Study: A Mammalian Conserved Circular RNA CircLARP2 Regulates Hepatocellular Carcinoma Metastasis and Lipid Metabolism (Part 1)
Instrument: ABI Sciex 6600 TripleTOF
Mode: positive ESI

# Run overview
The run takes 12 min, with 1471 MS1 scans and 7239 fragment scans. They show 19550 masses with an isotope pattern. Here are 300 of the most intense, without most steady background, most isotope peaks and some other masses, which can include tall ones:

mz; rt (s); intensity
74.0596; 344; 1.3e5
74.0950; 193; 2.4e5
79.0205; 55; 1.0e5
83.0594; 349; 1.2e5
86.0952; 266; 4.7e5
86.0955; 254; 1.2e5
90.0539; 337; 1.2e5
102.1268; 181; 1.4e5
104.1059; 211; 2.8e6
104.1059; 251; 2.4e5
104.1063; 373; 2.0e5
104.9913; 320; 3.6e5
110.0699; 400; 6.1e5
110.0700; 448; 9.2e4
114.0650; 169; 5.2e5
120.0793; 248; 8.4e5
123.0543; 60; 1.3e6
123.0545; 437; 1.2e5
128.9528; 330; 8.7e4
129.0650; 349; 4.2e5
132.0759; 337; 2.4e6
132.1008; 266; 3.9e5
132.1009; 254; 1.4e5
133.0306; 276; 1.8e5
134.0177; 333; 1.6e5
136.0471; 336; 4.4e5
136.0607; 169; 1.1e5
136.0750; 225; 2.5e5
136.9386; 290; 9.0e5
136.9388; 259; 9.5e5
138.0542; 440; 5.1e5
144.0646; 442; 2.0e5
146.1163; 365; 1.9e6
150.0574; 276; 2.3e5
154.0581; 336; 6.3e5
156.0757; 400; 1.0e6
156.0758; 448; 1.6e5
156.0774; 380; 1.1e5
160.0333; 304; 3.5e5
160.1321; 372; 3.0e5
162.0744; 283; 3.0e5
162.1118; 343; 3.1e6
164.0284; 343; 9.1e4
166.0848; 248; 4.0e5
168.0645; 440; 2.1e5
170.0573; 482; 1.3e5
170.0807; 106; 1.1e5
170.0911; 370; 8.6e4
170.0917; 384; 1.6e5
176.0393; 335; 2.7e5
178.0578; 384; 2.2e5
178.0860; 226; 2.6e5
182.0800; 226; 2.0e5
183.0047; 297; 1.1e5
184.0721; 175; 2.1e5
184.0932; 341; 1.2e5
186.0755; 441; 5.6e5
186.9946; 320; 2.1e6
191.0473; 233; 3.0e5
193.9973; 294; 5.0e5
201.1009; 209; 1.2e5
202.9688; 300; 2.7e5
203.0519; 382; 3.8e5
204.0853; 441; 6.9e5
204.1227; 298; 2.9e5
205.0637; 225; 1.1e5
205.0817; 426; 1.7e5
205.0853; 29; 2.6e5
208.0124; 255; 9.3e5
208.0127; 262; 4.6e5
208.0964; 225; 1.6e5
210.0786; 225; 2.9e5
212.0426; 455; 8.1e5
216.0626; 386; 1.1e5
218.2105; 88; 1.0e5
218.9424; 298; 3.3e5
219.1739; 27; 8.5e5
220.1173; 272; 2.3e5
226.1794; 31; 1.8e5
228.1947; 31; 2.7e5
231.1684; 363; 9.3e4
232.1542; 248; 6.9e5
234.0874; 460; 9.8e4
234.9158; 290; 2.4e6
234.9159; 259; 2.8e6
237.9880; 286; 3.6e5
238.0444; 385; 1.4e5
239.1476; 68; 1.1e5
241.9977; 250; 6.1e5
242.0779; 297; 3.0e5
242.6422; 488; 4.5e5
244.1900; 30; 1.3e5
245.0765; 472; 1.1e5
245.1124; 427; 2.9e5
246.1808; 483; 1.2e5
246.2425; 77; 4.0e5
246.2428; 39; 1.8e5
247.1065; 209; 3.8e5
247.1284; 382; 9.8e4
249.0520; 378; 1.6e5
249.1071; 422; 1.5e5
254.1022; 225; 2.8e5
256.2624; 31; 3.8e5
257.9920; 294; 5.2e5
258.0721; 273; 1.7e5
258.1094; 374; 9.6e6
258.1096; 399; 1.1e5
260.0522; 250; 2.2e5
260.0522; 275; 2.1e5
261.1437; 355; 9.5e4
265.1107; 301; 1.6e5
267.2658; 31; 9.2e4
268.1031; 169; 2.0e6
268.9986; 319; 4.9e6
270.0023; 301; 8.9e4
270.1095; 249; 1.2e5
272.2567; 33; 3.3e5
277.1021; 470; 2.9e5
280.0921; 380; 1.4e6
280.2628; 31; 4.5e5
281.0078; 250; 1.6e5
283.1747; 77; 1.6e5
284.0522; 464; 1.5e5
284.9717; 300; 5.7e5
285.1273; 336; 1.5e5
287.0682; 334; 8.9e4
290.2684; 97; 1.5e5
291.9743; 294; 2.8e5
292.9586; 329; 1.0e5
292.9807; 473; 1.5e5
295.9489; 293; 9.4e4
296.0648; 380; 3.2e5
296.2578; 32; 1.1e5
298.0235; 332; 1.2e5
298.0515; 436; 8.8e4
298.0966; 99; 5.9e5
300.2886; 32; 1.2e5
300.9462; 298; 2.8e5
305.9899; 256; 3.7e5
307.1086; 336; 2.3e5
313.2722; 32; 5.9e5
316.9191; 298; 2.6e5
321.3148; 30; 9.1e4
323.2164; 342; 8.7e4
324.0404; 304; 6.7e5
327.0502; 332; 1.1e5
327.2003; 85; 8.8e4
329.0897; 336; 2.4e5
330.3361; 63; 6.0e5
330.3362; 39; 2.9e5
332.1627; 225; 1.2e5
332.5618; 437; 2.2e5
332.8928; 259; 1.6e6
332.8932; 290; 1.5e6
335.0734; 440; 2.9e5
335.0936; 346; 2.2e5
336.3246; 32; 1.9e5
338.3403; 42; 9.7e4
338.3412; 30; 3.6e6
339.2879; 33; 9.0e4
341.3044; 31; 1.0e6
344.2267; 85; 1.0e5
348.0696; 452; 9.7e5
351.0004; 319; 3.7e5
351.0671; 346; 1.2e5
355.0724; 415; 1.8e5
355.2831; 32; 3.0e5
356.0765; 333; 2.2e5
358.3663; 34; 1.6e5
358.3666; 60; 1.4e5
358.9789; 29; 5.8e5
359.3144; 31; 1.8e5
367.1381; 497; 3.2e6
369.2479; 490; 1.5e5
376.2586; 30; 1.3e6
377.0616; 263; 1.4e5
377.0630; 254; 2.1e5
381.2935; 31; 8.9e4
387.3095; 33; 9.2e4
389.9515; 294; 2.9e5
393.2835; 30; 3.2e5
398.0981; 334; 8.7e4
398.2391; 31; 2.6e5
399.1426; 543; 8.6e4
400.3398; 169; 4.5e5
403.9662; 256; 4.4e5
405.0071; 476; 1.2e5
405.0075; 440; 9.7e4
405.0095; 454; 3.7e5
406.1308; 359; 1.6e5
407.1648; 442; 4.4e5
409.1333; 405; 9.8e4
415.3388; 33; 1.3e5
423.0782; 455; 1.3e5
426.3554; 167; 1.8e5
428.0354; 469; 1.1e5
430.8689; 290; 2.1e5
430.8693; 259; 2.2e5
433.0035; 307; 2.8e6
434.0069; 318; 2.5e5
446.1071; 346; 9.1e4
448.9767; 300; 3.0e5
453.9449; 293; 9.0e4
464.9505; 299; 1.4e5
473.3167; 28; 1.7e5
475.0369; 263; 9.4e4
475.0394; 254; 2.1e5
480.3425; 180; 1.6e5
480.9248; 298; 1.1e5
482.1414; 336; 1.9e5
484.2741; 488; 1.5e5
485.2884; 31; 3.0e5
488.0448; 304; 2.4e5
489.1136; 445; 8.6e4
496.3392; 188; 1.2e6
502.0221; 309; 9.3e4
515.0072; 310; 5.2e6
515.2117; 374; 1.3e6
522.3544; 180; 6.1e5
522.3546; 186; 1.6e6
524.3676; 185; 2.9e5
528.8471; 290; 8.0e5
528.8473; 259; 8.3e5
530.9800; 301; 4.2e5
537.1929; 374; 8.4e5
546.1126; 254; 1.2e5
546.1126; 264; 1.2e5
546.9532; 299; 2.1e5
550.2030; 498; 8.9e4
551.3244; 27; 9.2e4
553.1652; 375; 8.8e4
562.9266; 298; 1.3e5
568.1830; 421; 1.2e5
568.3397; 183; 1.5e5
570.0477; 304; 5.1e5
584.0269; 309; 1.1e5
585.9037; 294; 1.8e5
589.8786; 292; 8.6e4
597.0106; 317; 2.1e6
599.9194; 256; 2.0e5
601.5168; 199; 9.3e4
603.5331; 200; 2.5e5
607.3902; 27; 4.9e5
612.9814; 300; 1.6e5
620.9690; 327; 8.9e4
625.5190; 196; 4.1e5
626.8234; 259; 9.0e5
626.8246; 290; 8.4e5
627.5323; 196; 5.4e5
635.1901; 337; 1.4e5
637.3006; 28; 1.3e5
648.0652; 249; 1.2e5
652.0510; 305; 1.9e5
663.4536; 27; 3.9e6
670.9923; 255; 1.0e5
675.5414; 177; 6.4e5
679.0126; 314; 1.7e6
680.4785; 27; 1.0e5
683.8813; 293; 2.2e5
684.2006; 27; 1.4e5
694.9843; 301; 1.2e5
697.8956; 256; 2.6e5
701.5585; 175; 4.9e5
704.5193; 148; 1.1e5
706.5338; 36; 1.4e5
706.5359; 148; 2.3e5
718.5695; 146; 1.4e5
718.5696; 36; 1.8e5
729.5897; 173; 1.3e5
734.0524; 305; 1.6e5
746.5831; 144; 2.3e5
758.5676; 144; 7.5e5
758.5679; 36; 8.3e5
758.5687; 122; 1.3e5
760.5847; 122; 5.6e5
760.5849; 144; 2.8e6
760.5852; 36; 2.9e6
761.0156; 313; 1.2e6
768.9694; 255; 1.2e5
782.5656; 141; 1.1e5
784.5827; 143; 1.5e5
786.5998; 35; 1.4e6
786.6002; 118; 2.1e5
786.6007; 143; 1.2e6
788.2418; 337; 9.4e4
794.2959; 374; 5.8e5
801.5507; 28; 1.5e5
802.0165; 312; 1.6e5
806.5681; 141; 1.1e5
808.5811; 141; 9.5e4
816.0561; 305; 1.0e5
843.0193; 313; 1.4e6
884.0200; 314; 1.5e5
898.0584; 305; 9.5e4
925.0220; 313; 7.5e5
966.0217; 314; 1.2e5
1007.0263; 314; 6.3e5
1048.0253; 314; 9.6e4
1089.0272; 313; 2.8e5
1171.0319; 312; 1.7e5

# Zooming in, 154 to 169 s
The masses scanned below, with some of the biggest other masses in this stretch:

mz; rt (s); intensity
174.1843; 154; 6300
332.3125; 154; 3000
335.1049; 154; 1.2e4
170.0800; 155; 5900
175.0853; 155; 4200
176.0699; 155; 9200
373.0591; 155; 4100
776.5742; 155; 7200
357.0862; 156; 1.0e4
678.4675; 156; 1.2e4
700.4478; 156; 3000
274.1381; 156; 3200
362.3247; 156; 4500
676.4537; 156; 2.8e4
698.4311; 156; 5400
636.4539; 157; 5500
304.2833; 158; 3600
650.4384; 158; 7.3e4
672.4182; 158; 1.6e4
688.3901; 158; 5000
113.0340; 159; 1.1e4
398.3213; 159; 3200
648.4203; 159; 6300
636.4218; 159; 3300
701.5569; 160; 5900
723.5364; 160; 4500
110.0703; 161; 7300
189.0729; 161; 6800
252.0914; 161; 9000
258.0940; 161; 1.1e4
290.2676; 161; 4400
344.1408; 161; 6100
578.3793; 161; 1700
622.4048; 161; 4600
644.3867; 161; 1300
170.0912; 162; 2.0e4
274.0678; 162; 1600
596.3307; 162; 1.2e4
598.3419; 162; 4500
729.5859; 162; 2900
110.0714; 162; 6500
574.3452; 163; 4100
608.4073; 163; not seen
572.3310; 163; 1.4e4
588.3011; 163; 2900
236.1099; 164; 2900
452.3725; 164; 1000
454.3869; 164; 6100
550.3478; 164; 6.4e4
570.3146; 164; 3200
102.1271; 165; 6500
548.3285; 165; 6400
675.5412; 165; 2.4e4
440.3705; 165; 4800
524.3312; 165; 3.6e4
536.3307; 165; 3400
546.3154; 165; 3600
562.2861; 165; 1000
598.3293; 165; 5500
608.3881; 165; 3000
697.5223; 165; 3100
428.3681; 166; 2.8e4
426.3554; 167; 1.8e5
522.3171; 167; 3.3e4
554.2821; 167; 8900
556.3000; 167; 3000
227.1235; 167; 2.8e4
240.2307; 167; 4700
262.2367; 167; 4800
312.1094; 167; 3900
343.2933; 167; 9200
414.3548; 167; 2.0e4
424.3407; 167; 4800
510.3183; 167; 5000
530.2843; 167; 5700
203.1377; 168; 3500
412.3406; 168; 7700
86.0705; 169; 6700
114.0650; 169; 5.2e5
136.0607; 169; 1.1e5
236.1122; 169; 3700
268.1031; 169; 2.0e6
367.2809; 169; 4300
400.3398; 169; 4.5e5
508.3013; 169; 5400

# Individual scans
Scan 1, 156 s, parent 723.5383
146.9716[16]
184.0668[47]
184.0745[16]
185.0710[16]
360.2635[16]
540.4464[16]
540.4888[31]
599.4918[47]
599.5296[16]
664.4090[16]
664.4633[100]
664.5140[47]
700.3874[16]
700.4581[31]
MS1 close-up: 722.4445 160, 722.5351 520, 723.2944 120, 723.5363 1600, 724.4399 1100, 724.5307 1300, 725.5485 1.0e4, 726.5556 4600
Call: Likely the lipid SM 34:2;O2 (C39H77N2O6P, [M+Na]+). This ion alone may not settle the call. (p = 0.78)

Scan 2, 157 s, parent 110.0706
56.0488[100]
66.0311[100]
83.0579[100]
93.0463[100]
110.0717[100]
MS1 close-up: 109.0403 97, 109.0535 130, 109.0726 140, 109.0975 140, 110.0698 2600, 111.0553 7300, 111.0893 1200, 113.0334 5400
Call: Ion formula C5H8N3+; adduct and structure open. A better scan would help confirm this.

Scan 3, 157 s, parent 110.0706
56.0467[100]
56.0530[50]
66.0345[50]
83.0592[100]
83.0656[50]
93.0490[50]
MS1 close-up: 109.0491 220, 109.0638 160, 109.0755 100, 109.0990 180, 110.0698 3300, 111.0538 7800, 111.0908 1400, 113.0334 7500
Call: C5H8N3+; most likely C5H7N3 as [M+H]+. No structure assigned. Much of the strong signal is not assigned to this ion.

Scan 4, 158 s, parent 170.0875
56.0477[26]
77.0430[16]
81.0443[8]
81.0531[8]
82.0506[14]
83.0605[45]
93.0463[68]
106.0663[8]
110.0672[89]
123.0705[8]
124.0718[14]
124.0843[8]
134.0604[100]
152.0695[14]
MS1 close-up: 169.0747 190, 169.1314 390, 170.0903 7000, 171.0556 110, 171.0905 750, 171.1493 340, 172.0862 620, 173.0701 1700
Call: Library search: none. No formula scored well. Precursor loses C2H4O2 to 110.0672.

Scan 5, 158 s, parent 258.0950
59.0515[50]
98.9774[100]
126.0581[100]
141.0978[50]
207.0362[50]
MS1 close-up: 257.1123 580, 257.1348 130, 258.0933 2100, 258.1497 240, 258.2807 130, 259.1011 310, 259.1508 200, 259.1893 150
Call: Ion formula C9H17NNaO6+; adduct and structure open. This ion alone may not settle the call. Much of the strong signal is not assigned to this ion.

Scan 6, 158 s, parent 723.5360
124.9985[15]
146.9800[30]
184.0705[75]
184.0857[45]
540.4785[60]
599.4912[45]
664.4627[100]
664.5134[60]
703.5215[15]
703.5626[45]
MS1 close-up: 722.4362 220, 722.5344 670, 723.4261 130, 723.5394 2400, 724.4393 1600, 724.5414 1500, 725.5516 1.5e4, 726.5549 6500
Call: Tentatively the lipid SM 34:2;O2 (C39H77N2O6P, [M+Na]+). This ion alone may not settle the call. (p = 0.69)

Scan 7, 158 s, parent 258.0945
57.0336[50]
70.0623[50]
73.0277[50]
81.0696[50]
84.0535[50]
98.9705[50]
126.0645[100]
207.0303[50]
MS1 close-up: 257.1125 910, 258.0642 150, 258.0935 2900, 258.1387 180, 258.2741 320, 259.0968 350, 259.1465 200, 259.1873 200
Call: C9H17NNaO6+; most likely C9H17NO6 as [M+Na]+. No structure assigned. This ion alone may not settle the call. (p = 0.91)

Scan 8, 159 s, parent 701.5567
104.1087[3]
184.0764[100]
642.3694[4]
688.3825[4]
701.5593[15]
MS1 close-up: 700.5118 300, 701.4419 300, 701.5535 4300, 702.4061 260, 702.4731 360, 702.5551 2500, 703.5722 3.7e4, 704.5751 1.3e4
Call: C39H78N2O6P+; most likely C39H77N2O6P as [M+H]+. No structure assigned. A better scan would help confirm this. (p = 0.78)

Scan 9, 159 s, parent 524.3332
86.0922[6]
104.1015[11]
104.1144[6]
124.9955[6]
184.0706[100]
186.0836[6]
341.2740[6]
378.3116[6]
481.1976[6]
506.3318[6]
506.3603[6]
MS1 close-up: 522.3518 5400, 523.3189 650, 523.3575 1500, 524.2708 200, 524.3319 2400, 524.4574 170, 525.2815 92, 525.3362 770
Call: Ion formula C25H51NO8P+; adduct and structure open. A better scan would help confirm this.

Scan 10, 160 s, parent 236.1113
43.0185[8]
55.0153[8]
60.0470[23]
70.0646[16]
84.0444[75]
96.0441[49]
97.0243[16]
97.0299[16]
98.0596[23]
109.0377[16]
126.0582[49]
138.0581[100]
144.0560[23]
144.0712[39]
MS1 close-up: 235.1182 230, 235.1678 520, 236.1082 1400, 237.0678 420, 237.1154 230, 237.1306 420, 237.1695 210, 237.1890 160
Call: C9H18NO6+; most likely C9H17NO6 as [M+H]+. No structure assigned. Much of the strong signal is not assigned to this ion.

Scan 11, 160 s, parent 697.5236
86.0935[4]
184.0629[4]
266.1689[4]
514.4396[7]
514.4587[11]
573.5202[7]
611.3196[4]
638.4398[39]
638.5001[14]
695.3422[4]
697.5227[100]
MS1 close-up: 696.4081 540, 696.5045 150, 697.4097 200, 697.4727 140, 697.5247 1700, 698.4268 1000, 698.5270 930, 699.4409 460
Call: Ion formula C37H75N2NaO6P+; adduct and structure open. A better scan would help confirm this.

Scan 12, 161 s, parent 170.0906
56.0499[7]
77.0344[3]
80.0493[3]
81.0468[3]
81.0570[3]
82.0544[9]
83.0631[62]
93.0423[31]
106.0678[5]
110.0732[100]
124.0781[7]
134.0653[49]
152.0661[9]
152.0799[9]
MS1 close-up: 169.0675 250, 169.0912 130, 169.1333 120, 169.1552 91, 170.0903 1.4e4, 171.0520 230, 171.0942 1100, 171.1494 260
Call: Best ion formula, uncertain: C7H12N3O2+. This spectrum alone may not be enough to confirm it. Much of the strong signal is not assigned to this ion.

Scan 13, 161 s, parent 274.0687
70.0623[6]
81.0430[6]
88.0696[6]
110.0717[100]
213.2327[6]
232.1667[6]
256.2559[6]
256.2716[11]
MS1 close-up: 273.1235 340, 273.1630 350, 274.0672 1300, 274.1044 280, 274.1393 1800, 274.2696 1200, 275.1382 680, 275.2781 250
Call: Comes out with scan 7, and together they fit one molecule, C9H17NO6, as [M+Na]+ there and [M+K]+ here. The ion is then C9H17KNO6+.

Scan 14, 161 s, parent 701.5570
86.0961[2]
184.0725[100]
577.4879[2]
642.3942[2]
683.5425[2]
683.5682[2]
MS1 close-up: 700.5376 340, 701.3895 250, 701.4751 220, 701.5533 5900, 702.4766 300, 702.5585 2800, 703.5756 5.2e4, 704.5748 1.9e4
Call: Fragments are those of a sphingomyelin. Mass fits SM 34:2;O2, C39H77N2O6P, as [M+H]+. Only the total of carbons and double bonds is known.

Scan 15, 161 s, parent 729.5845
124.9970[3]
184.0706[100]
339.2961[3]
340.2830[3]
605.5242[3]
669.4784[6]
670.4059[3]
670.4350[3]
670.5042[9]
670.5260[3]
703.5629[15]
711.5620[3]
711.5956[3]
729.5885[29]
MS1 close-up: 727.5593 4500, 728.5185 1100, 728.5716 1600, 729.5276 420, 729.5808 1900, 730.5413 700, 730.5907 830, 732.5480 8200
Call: Best ion formula, uncertain: C41H82N2O6P+.

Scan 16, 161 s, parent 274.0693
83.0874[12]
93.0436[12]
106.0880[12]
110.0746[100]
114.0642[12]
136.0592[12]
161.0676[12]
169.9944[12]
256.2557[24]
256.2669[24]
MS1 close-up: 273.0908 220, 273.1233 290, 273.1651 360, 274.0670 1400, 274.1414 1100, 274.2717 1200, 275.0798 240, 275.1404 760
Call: Comes out with scan 7, and the two masses fit one molecule, C9H17NO6, as [M+Na]+ there and [M+K]+ here. The ion is then C9H17KNO6+.

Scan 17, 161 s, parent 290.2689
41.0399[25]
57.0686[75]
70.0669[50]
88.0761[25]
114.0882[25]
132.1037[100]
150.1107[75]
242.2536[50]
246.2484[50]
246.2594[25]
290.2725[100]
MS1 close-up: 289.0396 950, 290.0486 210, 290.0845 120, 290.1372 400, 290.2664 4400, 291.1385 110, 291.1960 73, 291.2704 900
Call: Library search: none. No formula scored well. Small ions: 88.0761 C4H10NO+, 57.0686 C4H9+, 41.0399 C3H5+.

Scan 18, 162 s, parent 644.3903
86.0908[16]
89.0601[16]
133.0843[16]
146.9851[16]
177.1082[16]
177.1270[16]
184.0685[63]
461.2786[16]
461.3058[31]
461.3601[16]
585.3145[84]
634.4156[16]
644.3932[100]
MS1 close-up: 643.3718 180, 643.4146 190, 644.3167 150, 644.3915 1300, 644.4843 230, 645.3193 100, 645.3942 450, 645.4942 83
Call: Ion formula C31H60NNaO9P+; adduct and structure open. This ion alone may not settle the call.

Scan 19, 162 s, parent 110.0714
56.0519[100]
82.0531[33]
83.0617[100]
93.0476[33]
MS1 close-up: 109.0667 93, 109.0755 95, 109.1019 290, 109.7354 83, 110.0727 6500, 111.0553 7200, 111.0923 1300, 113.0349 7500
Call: Ion formula C5H8N3+; adduct and structure open. A better scan would help confirm this.

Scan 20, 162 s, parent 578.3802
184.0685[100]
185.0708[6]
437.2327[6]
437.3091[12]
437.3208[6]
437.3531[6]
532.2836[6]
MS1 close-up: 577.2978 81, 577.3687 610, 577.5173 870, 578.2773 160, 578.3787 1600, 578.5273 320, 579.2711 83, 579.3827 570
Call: Fragment formulas: 437.3208 C26H46O3P+, 437.2327 C20H38O8P+. Ion formula C29H57NO8P+; adduct and structure open. Much of the strong signal is not assigned to this ion.

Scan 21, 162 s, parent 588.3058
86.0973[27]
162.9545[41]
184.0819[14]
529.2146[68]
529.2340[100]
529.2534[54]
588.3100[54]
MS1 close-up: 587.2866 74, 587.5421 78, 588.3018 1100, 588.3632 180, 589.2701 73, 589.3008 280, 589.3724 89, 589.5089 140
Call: Ion formula C27H52KNO8P+; adduct and structure open. This ion alone may not settle the call. (p = 0.93)

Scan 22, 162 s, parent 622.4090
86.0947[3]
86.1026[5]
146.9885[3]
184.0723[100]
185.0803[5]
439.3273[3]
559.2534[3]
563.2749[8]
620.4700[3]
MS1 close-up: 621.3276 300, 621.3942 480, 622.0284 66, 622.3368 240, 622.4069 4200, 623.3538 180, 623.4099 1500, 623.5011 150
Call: C31H61NO9P+; most likely C31H61NO9P as [M]+. No structure assigned. (p = 0.89)

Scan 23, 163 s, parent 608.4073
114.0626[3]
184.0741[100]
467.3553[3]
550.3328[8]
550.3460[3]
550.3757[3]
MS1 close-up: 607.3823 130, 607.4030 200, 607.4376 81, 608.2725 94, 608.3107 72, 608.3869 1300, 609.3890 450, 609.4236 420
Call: Likely the lipid LPC 26:5 (C34H60NO7P, [M+H-H2O]+). (p = 0.72)

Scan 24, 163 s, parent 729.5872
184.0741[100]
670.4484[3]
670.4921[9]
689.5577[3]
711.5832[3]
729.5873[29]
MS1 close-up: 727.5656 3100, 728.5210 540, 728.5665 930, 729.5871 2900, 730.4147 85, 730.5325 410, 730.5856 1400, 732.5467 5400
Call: SM 36:2;O2, C41H81N2O6P, [M+H]+; sphingomyelin by its class-specific fragments.

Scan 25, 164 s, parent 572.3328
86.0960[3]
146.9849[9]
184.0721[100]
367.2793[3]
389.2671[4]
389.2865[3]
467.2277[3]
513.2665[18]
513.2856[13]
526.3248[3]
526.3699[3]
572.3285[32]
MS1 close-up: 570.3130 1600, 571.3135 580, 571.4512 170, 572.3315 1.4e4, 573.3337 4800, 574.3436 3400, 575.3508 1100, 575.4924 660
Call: Elutes with scan 21, and together they fit one molecule, C27H52NO8P, as [M+K]+ there and [M+Na]+ here. That would make the ion C27H52NNaO8P+.

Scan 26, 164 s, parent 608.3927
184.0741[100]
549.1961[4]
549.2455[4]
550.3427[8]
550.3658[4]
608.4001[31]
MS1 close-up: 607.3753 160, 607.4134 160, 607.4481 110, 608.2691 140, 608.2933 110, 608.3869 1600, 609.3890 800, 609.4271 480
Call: Likely the lipid PC 22:1;O (C30H59NO9P, [M]+). (p = 0.75)

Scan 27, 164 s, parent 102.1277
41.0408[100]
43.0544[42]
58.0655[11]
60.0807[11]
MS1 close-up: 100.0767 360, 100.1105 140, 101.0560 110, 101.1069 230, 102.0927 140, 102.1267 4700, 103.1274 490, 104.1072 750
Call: C6H16N+; most likely C6H15N as [M+H]+. No structure assigned. Much of the strong signal is not assigned to this ion.

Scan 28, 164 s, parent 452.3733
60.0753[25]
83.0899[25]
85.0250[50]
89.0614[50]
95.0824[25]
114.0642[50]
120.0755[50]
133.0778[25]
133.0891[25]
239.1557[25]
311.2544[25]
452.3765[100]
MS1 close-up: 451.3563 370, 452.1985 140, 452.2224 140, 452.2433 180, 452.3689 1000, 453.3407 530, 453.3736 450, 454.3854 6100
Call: Best ion formula, uncertain: C27H50NO4+. Much of the strong signal is not assigned to this ion.

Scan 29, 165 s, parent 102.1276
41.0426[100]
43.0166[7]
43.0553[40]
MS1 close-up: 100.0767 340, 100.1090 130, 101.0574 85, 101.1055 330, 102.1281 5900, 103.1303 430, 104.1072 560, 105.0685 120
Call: Ion formula C6H16N+; adduct and structure open. Much of the strong signal is not assigned to this ion.

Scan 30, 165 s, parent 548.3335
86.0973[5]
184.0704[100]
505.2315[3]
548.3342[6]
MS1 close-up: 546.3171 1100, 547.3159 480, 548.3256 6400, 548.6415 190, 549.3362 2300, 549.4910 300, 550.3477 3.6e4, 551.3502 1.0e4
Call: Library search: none. Ranked ion formulas (unconfirmed): C29H46N3O7+ 0.24. Small ions: 86.0973 C5H12N+.

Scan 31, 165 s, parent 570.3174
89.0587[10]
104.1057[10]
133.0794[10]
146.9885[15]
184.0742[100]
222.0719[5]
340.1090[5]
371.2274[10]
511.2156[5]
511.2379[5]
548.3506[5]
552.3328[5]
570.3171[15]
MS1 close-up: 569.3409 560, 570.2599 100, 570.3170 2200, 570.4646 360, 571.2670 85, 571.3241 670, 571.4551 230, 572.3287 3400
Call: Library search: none. No formula scored well. Small ions: 104.1057 C5H14NO+, 89.0587 C4H9O2+.

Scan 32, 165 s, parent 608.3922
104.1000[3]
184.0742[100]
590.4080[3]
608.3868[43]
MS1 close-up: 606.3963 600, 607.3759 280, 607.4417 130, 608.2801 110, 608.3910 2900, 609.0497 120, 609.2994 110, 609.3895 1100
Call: Tentatively the lipid PC 22:1;O (C30H59NO9P, [M]+). (p = 0.64)

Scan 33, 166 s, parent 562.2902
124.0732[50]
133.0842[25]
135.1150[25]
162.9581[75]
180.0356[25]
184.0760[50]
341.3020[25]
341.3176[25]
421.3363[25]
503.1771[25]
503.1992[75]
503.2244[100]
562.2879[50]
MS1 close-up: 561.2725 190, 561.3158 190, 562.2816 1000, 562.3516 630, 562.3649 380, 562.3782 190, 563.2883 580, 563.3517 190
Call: Elutes with scan 9, and together they fit one molecule, C25H50NO8P, as [M+H]+ there and [M+K]+ here. That would make the ion C25H50KNO8P+.

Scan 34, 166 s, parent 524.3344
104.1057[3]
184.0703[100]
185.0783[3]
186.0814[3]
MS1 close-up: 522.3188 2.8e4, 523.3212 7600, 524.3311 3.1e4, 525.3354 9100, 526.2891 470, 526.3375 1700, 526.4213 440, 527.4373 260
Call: Ion formula C25H51NO8P+; adduct and structure open. A better scan would help confirm this.

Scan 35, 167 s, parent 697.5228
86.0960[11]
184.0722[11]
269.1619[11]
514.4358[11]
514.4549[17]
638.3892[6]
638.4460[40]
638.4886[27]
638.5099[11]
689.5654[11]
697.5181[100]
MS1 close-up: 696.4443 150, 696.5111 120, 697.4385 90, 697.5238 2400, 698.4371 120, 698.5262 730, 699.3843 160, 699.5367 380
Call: Assigned product ions: 638.4460 C34H66NNaO6P+, 86.0960 C5H12N+. C37H75N2NaO6P+; most likely C37H75N2O6P as [M+Na]+. No structure assigned. (p = 0.80) Class: Sphingolipids.

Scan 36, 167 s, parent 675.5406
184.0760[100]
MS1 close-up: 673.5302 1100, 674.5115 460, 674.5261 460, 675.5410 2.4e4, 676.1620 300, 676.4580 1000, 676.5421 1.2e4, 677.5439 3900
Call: Ion formula C37H76N2O6P+; adduct and structure open. (p = 1.00)

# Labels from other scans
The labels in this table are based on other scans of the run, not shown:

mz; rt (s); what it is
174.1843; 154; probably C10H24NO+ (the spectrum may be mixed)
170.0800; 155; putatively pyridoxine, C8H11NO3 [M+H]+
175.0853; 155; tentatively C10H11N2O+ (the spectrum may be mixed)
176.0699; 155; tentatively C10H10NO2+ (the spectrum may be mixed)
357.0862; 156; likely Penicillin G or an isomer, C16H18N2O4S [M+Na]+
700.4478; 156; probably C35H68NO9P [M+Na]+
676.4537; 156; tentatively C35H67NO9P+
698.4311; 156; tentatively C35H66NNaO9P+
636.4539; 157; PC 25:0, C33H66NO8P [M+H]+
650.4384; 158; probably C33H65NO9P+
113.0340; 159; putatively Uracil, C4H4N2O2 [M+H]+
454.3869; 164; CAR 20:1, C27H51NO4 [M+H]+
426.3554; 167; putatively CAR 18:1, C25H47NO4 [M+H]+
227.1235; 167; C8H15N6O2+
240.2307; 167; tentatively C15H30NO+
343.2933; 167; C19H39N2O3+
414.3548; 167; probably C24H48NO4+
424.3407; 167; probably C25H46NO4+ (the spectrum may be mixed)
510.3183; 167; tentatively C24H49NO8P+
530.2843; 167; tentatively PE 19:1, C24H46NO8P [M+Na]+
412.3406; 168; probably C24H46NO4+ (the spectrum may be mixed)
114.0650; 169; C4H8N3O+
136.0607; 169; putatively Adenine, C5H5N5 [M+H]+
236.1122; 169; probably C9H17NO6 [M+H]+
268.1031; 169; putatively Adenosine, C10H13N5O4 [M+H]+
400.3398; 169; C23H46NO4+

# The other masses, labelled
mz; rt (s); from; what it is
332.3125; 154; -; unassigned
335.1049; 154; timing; probably [M+H]+ of the molecule that gives 357.0862 (likely Penicillin G or an isomer)
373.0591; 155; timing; probably [M+K]+ of the molecule that gives 357.0862 (likely Penicillin G or an isomer)
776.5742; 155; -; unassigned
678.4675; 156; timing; probably [M+H]+ of the molecule that gives 700.4478 (C35H68NO9P)
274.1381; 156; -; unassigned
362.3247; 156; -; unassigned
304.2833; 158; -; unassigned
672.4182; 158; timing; probably [M+Na]+ of the molecule that gives 650.4384 (C33H64NO9P)
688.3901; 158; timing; probably [M+K]+ of the molecule that gives 650.4384 (C33H64NO9P)
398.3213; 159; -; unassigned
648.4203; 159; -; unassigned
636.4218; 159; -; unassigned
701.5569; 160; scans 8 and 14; SM 34:2;O2, C39H77N2O6P [M+H]+
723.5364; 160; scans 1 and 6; likely SM 34:2;O2, C39H77N2O6P [M+Na]+
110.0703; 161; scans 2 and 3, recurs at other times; probably C5H7N3 [M+H]+ (the spectrum may be mixed) (perhaps background, or a peak's tail)
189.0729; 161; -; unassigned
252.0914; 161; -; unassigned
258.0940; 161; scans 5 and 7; probably C9H17NO6 [M+Na]+
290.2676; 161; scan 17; unassigned
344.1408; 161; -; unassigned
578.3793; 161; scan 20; probably C29H57NO8P+ (the spectrum may be mixed)
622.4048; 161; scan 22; probably C31H61NO9P [M]+
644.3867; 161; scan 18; probably C31H60NNaO9P+
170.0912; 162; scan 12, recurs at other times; tentatively C7H12N3O2+ (the spectrum may be mixed) (perhaps background, or a peak's tail)
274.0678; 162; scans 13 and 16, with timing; probably [M+K]+ of the molecule that gives 258.0940 (C9H17NO6)
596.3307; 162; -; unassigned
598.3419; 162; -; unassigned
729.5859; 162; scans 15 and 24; SM 36:2;O2, C41H81N2O6P [M+H]+
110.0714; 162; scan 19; probably C5H8N3+
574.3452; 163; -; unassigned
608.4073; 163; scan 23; likely LPC 26:5, C34H60NO7P [M+H-H2O]+ (not in the survey scan, so doubtful)
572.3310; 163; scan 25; C27H52NNaO8P+, which with 550.3478 and 588.3011 fits [M+Na]+ of C27H52NO8P
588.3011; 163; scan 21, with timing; probably [M+K]+ of the molecule that gives 572.3310 (C27H52NO8P)
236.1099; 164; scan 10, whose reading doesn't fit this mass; unassigned
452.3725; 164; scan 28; tentatively C27H50NO4+ (the spectrum may be mixed)
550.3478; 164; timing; probably [M+H]+ of the molecule that gives 572.3310 (C27H52NO8P)
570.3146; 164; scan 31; unassigned
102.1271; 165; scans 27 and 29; probably C6H15N [M+H]+ (the spectrum may be mixed)
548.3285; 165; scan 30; unassigned
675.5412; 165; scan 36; C37H76N2O6P+
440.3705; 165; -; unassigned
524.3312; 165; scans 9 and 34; probably C25H51NO8P+, which with 546.3154 and 562.2861 fits [M+H]+ of C25H50NO8P
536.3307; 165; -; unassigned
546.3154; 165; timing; probably [M+Na]+ of the molecule that gives 524.3312 (C25H50NO8P)
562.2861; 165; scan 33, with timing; probably [M+K]+ of the molecule that gives 524.3312 (C25H50NO8P)
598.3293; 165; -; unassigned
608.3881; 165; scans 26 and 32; likely PC 22:1;O, C30H59NO9P [M]+
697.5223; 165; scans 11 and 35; probably C37H75N2O6P [M+Na]+
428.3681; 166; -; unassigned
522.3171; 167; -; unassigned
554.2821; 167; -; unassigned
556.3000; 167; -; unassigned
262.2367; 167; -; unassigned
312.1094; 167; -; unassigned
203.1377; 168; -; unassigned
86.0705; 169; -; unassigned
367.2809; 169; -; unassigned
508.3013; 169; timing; probably [M+H]+ of the molecule that gives 530.2843 (tentatively PE 19:1)

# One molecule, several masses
- At 156 s, 3 masses probably come from one molecule, likely Penicillin G or an isomer (C16H18N2O4S): 357.0862 [M+Na]+, 335.1049 [M+H]+ and 373.0591 [M+K]+.
- At 156 s, 2 masses probably come from one molecule, C35H68NO9P: 700.4478 [M+Na]+ and 678.4675 [M+H]+.
- At 158 s, 3 masses probably come from one molecule, C33H64NO9P: 650.4384 [M+H]+, 672.4182 [M+Na]+ and 688.3901 [M+K]+.
- At 161 s, 2 masses probably come from one molecule, C9H17NO6: 258.0940 [M+Na]+ and 274.0678 [M+K]+.
- At 163 s, 3 masses probably come from one molecule, C27H52NO8P: 572.3310 [M+Na]+, 550.3478 [M+H]+ and 588.3011 [M+K]+.
- At 165 s, 3 masses probably come from one molecule, C25H50NO8P: 524.3312 [M+H]+, 546.3154 [M+Na]+ and 562.2861 [M+K]+.
- At 167 s, 2 masses probably come from one molecule, tentatively PE 19:1 (C24H46NO8P): 530.2843 [M+Na]+ and 508.3013 [M+H]+.